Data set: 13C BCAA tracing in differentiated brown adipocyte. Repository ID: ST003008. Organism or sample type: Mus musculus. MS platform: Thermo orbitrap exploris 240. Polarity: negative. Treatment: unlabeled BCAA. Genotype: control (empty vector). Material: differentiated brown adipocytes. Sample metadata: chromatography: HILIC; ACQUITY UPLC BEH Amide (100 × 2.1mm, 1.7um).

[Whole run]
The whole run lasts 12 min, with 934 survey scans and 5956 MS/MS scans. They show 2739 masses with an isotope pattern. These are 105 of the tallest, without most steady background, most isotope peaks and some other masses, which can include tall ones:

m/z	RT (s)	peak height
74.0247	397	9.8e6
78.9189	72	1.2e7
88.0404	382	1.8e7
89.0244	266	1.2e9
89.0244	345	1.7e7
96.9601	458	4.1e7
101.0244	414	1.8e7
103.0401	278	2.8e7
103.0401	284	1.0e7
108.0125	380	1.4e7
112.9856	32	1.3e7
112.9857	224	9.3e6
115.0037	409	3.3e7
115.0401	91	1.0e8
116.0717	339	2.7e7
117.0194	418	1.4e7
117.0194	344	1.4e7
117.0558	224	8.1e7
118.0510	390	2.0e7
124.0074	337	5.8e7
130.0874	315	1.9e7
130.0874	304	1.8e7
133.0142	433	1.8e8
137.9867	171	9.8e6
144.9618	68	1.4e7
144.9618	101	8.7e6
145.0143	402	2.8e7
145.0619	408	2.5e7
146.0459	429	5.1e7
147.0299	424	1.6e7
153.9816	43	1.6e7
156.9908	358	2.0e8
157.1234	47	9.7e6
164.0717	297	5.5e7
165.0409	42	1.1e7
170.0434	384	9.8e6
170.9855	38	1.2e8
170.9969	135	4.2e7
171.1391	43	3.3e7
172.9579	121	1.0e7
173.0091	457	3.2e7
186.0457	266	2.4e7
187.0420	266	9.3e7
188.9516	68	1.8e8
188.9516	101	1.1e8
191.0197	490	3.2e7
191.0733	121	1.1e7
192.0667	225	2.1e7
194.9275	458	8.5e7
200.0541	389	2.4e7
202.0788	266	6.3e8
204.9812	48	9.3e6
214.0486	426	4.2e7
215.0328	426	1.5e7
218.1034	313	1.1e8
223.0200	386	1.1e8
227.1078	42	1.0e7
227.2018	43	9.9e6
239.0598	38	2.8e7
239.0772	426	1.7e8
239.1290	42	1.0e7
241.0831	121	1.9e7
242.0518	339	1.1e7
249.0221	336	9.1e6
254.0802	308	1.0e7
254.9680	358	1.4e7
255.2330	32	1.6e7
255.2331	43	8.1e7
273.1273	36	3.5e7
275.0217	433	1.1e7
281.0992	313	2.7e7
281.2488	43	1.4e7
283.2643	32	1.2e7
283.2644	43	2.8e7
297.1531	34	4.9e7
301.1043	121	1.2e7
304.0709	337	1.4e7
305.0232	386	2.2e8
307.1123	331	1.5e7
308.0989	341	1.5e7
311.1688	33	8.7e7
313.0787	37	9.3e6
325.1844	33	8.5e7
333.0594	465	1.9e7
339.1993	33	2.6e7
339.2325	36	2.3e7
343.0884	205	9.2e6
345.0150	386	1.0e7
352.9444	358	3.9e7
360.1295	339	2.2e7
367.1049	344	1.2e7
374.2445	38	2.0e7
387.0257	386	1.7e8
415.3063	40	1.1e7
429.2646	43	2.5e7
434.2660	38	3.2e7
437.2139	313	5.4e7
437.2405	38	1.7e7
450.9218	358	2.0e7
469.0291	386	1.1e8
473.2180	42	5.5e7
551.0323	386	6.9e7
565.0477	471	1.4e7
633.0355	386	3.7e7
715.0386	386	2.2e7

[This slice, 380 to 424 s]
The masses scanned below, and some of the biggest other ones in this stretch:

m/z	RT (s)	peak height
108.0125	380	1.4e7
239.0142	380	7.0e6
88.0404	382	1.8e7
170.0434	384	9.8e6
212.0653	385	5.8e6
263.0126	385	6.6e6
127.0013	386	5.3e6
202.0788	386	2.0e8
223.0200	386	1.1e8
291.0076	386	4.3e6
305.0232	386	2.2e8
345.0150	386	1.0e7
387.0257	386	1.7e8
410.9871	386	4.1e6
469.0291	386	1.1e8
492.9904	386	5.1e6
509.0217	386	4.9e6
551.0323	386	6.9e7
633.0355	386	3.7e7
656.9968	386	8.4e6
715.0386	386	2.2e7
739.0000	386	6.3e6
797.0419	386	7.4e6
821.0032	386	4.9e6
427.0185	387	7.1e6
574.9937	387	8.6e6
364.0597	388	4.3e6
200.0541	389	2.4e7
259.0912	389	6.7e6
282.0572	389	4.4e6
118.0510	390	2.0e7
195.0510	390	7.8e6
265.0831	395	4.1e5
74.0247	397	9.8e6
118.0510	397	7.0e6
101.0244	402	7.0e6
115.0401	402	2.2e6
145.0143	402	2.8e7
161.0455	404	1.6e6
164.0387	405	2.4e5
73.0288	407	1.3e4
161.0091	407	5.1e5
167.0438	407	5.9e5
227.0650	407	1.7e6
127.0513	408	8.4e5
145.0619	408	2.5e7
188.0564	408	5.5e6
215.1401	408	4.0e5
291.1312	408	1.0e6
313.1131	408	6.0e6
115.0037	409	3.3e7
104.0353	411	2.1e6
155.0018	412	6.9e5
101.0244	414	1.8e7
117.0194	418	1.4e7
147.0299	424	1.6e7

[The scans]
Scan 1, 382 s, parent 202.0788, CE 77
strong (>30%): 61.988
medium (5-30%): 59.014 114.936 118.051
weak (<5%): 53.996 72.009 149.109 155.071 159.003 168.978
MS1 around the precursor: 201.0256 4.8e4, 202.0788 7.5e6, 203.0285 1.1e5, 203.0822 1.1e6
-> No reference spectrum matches. Formula: undetermined.

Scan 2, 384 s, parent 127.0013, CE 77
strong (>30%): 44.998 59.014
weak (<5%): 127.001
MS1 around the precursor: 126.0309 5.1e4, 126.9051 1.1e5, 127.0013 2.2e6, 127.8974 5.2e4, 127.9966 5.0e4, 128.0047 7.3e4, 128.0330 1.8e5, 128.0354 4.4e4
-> Likely salt cluster ion: C3H4O4Na-. Estimated probability 0.97.

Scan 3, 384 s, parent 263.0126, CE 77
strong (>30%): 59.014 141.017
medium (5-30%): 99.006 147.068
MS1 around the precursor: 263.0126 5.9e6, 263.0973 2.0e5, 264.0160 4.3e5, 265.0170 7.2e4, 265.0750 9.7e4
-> Likely salt cluster ion: C6H10O7Na3-. Estimated probability 0.97.

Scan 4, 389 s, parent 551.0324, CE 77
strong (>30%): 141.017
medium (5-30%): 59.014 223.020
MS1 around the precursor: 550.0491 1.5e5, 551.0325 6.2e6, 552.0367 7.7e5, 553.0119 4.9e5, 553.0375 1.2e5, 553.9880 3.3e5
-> Likely salt cluster ion: C14H21O14Na6-. Estimated probability 0.94.

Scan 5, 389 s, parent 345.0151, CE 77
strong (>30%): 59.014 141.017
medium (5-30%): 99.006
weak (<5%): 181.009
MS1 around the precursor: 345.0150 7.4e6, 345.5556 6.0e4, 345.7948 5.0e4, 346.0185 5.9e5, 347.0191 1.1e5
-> Likely salt cluster ion: C8H13O9Na4-. Estimated probability 0.91.

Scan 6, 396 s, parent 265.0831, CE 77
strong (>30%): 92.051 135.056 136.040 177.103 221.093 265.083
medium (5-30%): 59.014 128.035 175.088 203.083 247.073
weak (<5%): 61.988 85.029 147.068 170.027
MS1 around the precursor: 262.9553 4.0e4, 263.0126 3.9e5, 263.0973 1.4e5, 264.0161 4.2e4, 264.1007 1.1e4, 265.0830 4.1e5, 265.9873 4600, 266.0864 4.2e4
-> Best structure, with high confidence: Aminobenzoyl-glutamate, Nc1ccc(C(=O)NC(CCC(=O)O)C(=O)O)cc1 (C12H14N2O5, [M-H]-). Estimated probability 0.90. Class: Carboxylic acids and derivatives.
Structure candidates for C12H14N2O5 [M-H]-, most likely first: Aminobenzoyl-glutamate, Nc1ccc(C(=O)NC(CCC(=O)O)C(=O)O)cc1 0.90; 2-[(3-aminobenzoyl)amino]pentanedioic acid, Nc1cccc(C(=O)NC(CCC(=O)O)C(=O)O)c1 0.05; other 0.05
Peak assignments: 59.014 C2H3O2- acetate or sugar cross-ring ion; 92.051 C6H6N- (piece *c1ccc(N)cc1); 128.035 C5H6NO3-; 135.056 C7H7N2O- (piece *NC(=O)c1ccc(N)cc1); 136.040 C7H6NO2-; 175.088 C10H11N2O-; 177.103 C10H13N2O-; 203.083 C11H11N2O2-; 221.093 C11H13N2O3-; 247.073 C12H11N2O4-; 265.083 precursor

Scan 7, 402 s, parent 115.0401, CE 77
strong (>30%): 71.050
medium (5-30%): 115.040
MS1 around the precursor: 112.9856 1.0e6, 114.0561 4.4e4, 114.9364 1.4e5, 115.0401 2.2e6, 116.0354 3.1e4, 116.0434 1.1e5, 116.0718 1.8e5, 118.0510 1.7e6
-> Ion C5H7O3-, likely [M-H]- of C5H8O3; structure open. Estimated probability 0.90.
Structure candidates for C5H8O3 [M-H]-, most likely first: 4-hydroxypent-2-enoic acid, CC(O)C=CC(=O)O 0.14; alpha-Ketoisovaleric acid, CC(C)C(=O)C(=O)O 0.07; 3-Oxopentanoic acid, CCC(=O)CC(=O)O 0.07; other 0.72
Peak assignments: 71.050 C4H7O-; 115.040 precursor

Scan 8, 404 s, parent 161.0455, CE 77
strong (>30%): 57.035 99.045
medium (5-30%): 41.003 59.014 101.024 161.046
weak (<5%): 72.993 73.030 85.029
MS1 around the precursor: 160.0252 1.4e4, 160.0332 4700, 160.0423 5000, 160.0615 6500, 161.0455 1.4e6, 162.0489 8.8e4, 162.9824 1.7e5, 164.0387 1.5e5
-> Neutral formula C6H10O5 ([M-H]-); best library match Meglutol, SMILES CC(O)(CC(=O)O)CC(=O)O.
Peak assignments: 41.003 C2HO-; 57.035 C3H5O-; 59.014 C2H3O2- acetate or sugar cross-ring ion; 99.045 C5H7O2-; 101.024 C4H5O3- (piece *C(C)(O)CC(=O)O); 161.046 precursor

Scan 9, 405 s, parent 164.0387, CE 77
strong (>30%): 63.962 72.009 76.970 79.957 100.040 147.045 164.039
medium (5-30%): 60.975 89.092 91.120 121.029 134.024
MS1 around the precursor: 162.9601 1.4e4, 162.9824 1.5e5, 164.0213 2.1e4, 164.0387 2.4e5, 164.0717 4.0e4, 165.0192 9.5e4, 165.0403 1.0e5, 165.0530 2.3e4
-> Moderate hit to Methionine sulfoxide, CS(=O)CCC(N)C(=O)O; C5H11NO3S as [M-H]-. The formula is firmer than the structure.
Peak assignments: 60.975 CHOS-; 72.009 C2H2NO2-; 76.970 CHO2S-; 100.040 C4H6NO2-; 164.039 precursor

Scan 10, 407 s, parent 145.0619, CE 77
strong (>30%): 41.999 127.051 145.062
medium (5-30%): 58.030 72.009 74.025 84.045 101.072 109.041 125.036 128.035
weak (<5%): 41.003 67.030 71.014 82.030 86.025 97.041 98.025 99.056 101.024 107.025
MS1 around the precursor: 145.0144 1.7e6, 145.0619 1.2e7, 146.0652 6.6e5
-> The ion is C5H9N2O3-. Estimated probability 1.00.
Peak assignments: 41.999 CNO-; 58.030 C2H4NO-; 72.009 C2H2NO2-; 74.025 C2H4NO2-; 82.030 C4H4NO-; 84.045 C4H6NO-; 86.025 C3H4NO2-; 98.025 C4H4NO2-; 99.056 C4H7N2O-; 101.024 C4H5O3-; 101.072 C4H9N2O-; 109.041 C5H5N2O-; 127.051 C5H7N2O2-; 128.035 C5H6NO3-; 145.062 precursor

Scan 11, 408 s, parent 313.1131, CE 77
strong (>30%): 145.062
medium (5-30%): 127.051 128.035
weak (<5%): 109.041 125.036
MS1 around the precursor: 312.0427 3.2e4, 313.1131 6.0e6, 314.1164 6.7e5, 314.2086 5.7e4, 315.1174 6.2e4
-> Comes out with scan 10, and the two masses fit one molecule, C5H10N2O3, as [M-H]- there and [2M+Na-2H]- here. That would make the ion C10H18N4NaO6-.
Peak assignments: 127.051 C5H7N2O2-; 128.035 C5H6NO3-; 145.062 C5H9N2O3-

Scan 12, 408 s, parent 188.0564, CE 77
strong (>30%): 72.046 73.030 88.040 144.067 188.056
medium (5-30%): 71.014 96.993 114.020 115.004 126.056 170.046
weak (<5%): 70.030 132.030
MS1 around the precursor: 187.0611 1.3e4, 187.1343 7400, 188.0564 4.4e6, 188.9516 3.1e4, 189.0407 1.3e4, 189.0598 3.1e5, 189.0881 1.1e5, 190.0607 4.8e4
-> The ion is C7H10NO5-. Estimated probability 1.00.
Peak assignments: 71.014 C3H3O2-; 72.046 C3H6NO-; 73.030 C3H5O2-; 88.040 C3H6NO2-; 96.993 C4HO3-; 114.020 C4H4NO3-; 115.004 C4H3O4-; 126.056 C6H8NO2-; 144.067 C6H10NO3-; 170.046 C7H8NO4-; 188.056 precursor

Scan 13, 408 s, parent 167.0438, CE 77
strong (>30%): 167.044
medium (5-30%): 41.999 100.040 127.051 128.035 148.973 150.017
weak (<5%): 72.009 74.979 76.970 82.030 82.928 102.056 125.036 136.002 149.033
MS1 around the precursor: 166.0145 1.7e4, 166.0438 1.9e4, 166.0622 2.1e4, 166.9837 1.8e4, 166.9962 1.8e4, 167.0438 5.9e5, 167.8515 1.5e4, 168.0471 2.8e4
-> Comes out with scan 10, and together they fit one molecule, C5H10N2O3, as [M-H]- there and [M+Na-2H]- here. That would make the ion C5H8N2NaO3-.
Peak assignments: 41.999 CNO-; 72.009 C2H2NO2-; 82.030 C4H4NO-; 100.040 C4H6NO2-; 102.056 C4H8NO2-; 125.036 C5H5N2O2-; 127.051 C5H7N2O2-; 128.035 C5H6NO3-; 136.002 C4H3NNaO3-; 149.033 C5H6N2NaO2-; 150.017 C5H5NNaO3-; 167.044 precursor

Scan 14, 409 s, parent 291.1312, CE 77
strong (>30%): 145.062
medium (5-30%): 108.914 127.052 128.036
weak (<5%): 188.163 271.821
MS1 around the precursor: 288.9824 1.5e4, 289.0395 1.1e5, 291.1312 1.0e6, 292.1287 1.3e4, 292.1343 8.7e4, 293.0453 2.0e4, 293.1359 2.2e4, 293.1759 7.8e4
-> Appears at about the same time as scan 13, and the two masses fit one molecule, C5H10N2O3, as [M+Na-2H]- there and [2M-H]- here. The ion is then C10H19N4O6-.
Peak assignments: 127.052 C5H7N2O2-; 128.036 C5H6NO3-; 145.062 C5H9N2O3-

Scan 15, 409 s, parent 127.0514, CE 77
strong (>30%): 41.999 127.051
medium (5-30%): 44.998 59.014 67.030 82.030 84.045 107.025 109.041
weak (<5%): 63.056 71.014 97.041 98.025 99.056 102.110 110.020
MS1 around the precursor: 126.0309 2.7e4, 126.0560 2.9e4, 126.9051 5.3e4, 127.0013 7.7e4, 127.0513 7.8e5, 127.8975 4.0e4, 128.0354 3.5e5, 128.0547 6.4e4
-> Appears at about the same time as scan 13, and together they fit one molecule, C5H10N2O3, as [M+Na-2H]- there and [M-H-H2O]- here. The ion is then C5H7N2O2-.
Peak assignments: 41.999 CNO-; 44.998 CHO2-; 59.014 C2H3O2-; 67.030 C3H3N2-; 82.030 C4H4NO-; 84.045 C4H6NO-; 98.025 C4H4NO2-; 99.056 C4H7N2O-; 109.041 C5H5N2O-; 127.051 precursor

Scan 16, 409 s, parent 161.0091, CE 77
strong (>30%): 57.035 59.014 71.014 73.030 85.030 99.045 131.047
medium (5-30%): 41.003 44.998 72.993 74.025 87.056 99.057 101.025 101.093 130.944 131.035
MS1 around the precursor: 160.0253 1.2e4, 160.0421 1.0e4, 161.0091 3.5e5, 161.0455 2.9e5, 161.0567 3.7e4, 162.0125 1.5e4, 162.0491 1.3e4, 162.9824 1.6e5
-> Tentative composition C5H5O6-. Estimated probability 0.81.
Peak assignments: 41.003 C2HO-; 44.998 CHO2-; 59.014 C2H3O2-; 71.014 C3H3O2-; 72.993 C2HO3-; 73.030 C3H5O2-

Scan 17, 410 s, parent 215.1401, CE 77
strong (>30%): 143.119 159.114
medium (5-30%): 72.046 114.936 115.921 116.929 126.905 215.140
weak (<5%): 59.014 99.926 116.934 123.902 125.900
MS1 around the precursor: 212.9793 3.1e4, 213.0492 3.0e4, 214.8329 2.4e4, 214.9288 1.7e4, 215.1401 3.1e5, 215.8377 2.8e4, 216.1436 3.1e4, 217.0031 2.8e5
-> Ion C10H19N2O3-, likely [M-H]- of C10H20N2O3; structure open. Estimated probability 0.96. Class: Carboxylic acids and derivatives.
Peak assignments: 72.046 C3H6NO-; 143.119 C7H15N2O-; 159.114 C7H15N2O2-; 215.140 precursor

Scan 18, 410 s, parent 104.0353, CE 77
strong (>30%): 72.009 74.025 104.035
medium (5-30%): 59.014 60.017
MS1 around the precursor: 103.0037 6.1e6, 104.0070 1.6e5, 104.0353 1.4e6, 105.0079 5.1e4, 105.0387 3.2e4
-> The ion is C3H6NO3-. Estimated probability 1.00. Class: Carboxylic acids and derivatives.
Peak assignments: 59.014 C2H3O2-; 72.009 C2H2NO2-; 74.025 C2H4NO2-; 104.035 precursor

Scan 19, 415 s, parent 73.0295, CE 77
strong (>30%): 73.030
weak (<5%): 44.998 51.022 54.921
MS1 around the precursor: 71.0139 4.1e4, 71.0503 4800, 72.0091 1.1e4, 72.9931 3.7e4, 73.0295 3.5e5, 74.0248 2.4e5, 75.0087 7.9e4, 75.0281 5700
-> Elutes with scan 12, whose fragments include this mass, so it may be a piece formed before the scan. Without that clue: The ion is C3H5O2-. Estimated probability 1.00.
Structure candidates for C3H6O2 [M-H]-, most likely first: propionate, CCC(=O)O 0.28; other 0.72
Peak assignments: 44.998 CHO2-; 73.030 precursor

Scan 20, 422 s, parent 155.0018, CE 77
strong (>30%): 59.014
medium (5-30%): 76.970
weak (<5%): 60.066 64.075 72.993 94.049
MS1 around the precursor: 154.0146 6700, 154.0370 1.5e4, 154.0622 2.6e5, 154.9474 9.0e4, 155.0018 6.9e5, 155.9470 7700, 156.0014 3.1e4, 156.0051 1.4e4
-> Likely inorganic or metal-containing ion. A better scan would help confirm this. Estimated probability 0.78.

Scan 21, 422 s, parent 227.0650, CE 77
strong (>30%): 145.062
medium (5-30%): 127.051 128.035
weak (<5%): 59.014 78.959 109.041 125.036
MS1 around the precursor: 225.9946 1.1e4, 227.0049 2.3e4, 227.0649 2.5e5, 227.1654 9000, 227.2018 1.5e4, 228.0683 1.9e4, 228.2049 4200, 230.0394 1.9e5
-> This mass peaks at the same time as that of scan 13, and together they fit one molecule, C5H10N2O3, as [M+Na-2H]- there and [M-H+CH3COONa]- here. From this scan alone: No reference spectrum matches. Formula: undetermined. By mass alone: 145.062 C5H9N2O3-, 128.035 C5H6NO3-, 127.051 C5H7N2O2-.

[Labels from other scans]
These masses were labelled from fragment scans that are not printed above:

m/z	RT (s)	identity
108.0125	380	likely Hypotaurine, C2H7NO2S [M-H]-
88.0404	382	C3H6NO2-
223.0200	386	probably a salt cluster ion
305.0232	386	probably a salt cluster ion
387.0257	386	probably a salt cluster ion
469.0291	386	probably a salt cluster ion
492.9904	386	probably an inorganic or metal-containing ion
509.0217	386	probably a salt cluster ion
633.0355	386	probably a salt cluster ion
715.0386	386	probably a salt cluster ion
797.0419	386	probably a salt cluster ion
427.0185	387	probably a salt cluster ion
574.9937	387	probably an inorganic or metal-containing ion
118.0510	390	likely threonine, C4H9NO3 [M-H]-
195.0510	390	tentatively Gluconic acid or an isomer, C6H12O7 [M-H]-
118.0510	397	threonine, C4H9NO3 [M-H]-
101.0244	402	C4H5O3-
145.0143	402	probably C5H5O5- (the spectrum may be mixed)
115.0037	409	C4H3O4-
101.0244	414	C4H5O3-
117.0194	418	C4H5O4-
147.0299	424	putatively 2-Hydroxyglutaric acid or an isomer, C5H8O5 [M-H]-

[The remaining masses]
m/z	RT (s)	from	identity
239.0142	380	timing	probably [2M+Na-2H]- of the molecule that gives 108.0125 (likely Hypotaurine)
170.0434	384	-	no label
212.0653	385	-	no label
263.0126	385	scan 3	probably a salt cluster ion
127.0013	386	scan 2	probably a salt cluster ion
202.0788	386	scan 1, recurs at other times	no label (perhaps background, or a peak's tail)
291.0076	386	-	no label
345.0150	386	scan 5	probably a salt cluster ion
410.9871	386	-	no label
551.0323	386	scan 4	probably a salt cluster ion
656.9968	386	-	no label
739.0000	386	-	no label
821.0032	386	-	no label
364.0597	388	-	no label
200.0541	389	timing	probably [M-H+CH3COONa]- of the molecule that gives 118.0510 (likely threonine)
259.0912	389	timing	probably [2M+Na-2H]- of the molecule that gives 118.0510 (likely threonine)
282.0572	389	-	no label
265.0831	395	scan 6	Aminobenzoyl-glutamate, C12H14N2O5 [M-H]-
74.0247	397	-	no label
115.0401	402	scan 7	probably C5H8O3 [M-H]-
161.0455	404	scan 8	putatively Meglutol, C6H10O5 [M-H]-
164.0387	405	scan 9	tentatively Methionine sulfoxide or an isomer, C5H11NO3S [M-H]-
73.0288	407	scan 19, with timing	C3H5O2-, probably an in-source fragment of the molecule that gives 188.0564 (C7H10NO5-)
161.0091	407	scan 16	tentatively C5H5O6-
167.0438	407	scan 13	probably C5H10N2O3 [M+Na-2H]-
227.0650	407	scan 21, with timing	probably [M-H+CH3COONa]- of the molecule that gives 167.0438 (C5H10N2O3)
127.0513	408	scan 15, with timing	probably [M-H-H2O]- of the molecule that gives 167.0438 (C5H10N2O3)
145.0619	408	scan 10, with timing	probably [M-H]- of the molecule that gives 167.0438 (C5H10N2O3)
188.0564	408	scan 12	C7H10NO5-
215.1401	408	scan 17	probably C10H20N2O3 [M-H]-
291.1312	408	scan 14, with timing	probably [2M-H]- of the molecule that gives 167.0438 (C5H10N2O3)
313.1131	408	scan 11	probably C10H18N4NaO6-
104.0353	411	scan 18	C3H6NO3-
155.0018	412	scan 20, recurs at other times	probably an inorganic or metal-containing ion (perhaps background, or a peak's tail)

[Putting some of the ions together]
- At 380 s, 2 masses probably come from one molecule, likely Hypotaurine (C2H7NO2S): 108.0125 [M-H]- and 239.0142 [2M+Na-2H]-.
- At 390 s, 3 masses probably come from one molecule, likely threonine (C4H9NO3): 118.0510 [M-H]-, 200.0541 [M-H+CH3COONa]- and 259.0912 [2M+Na-2H]-.
- At 407 s, 5 masses probably come from one molecule, C5H10N2O3: 167.0438 [M+Na-2H]-, 145.0619 [M-H]-, 227.0650 [M-H+CH3COONa]-, 127.0513 [M-H-H2O]- and 291.1312 [2M-H]-.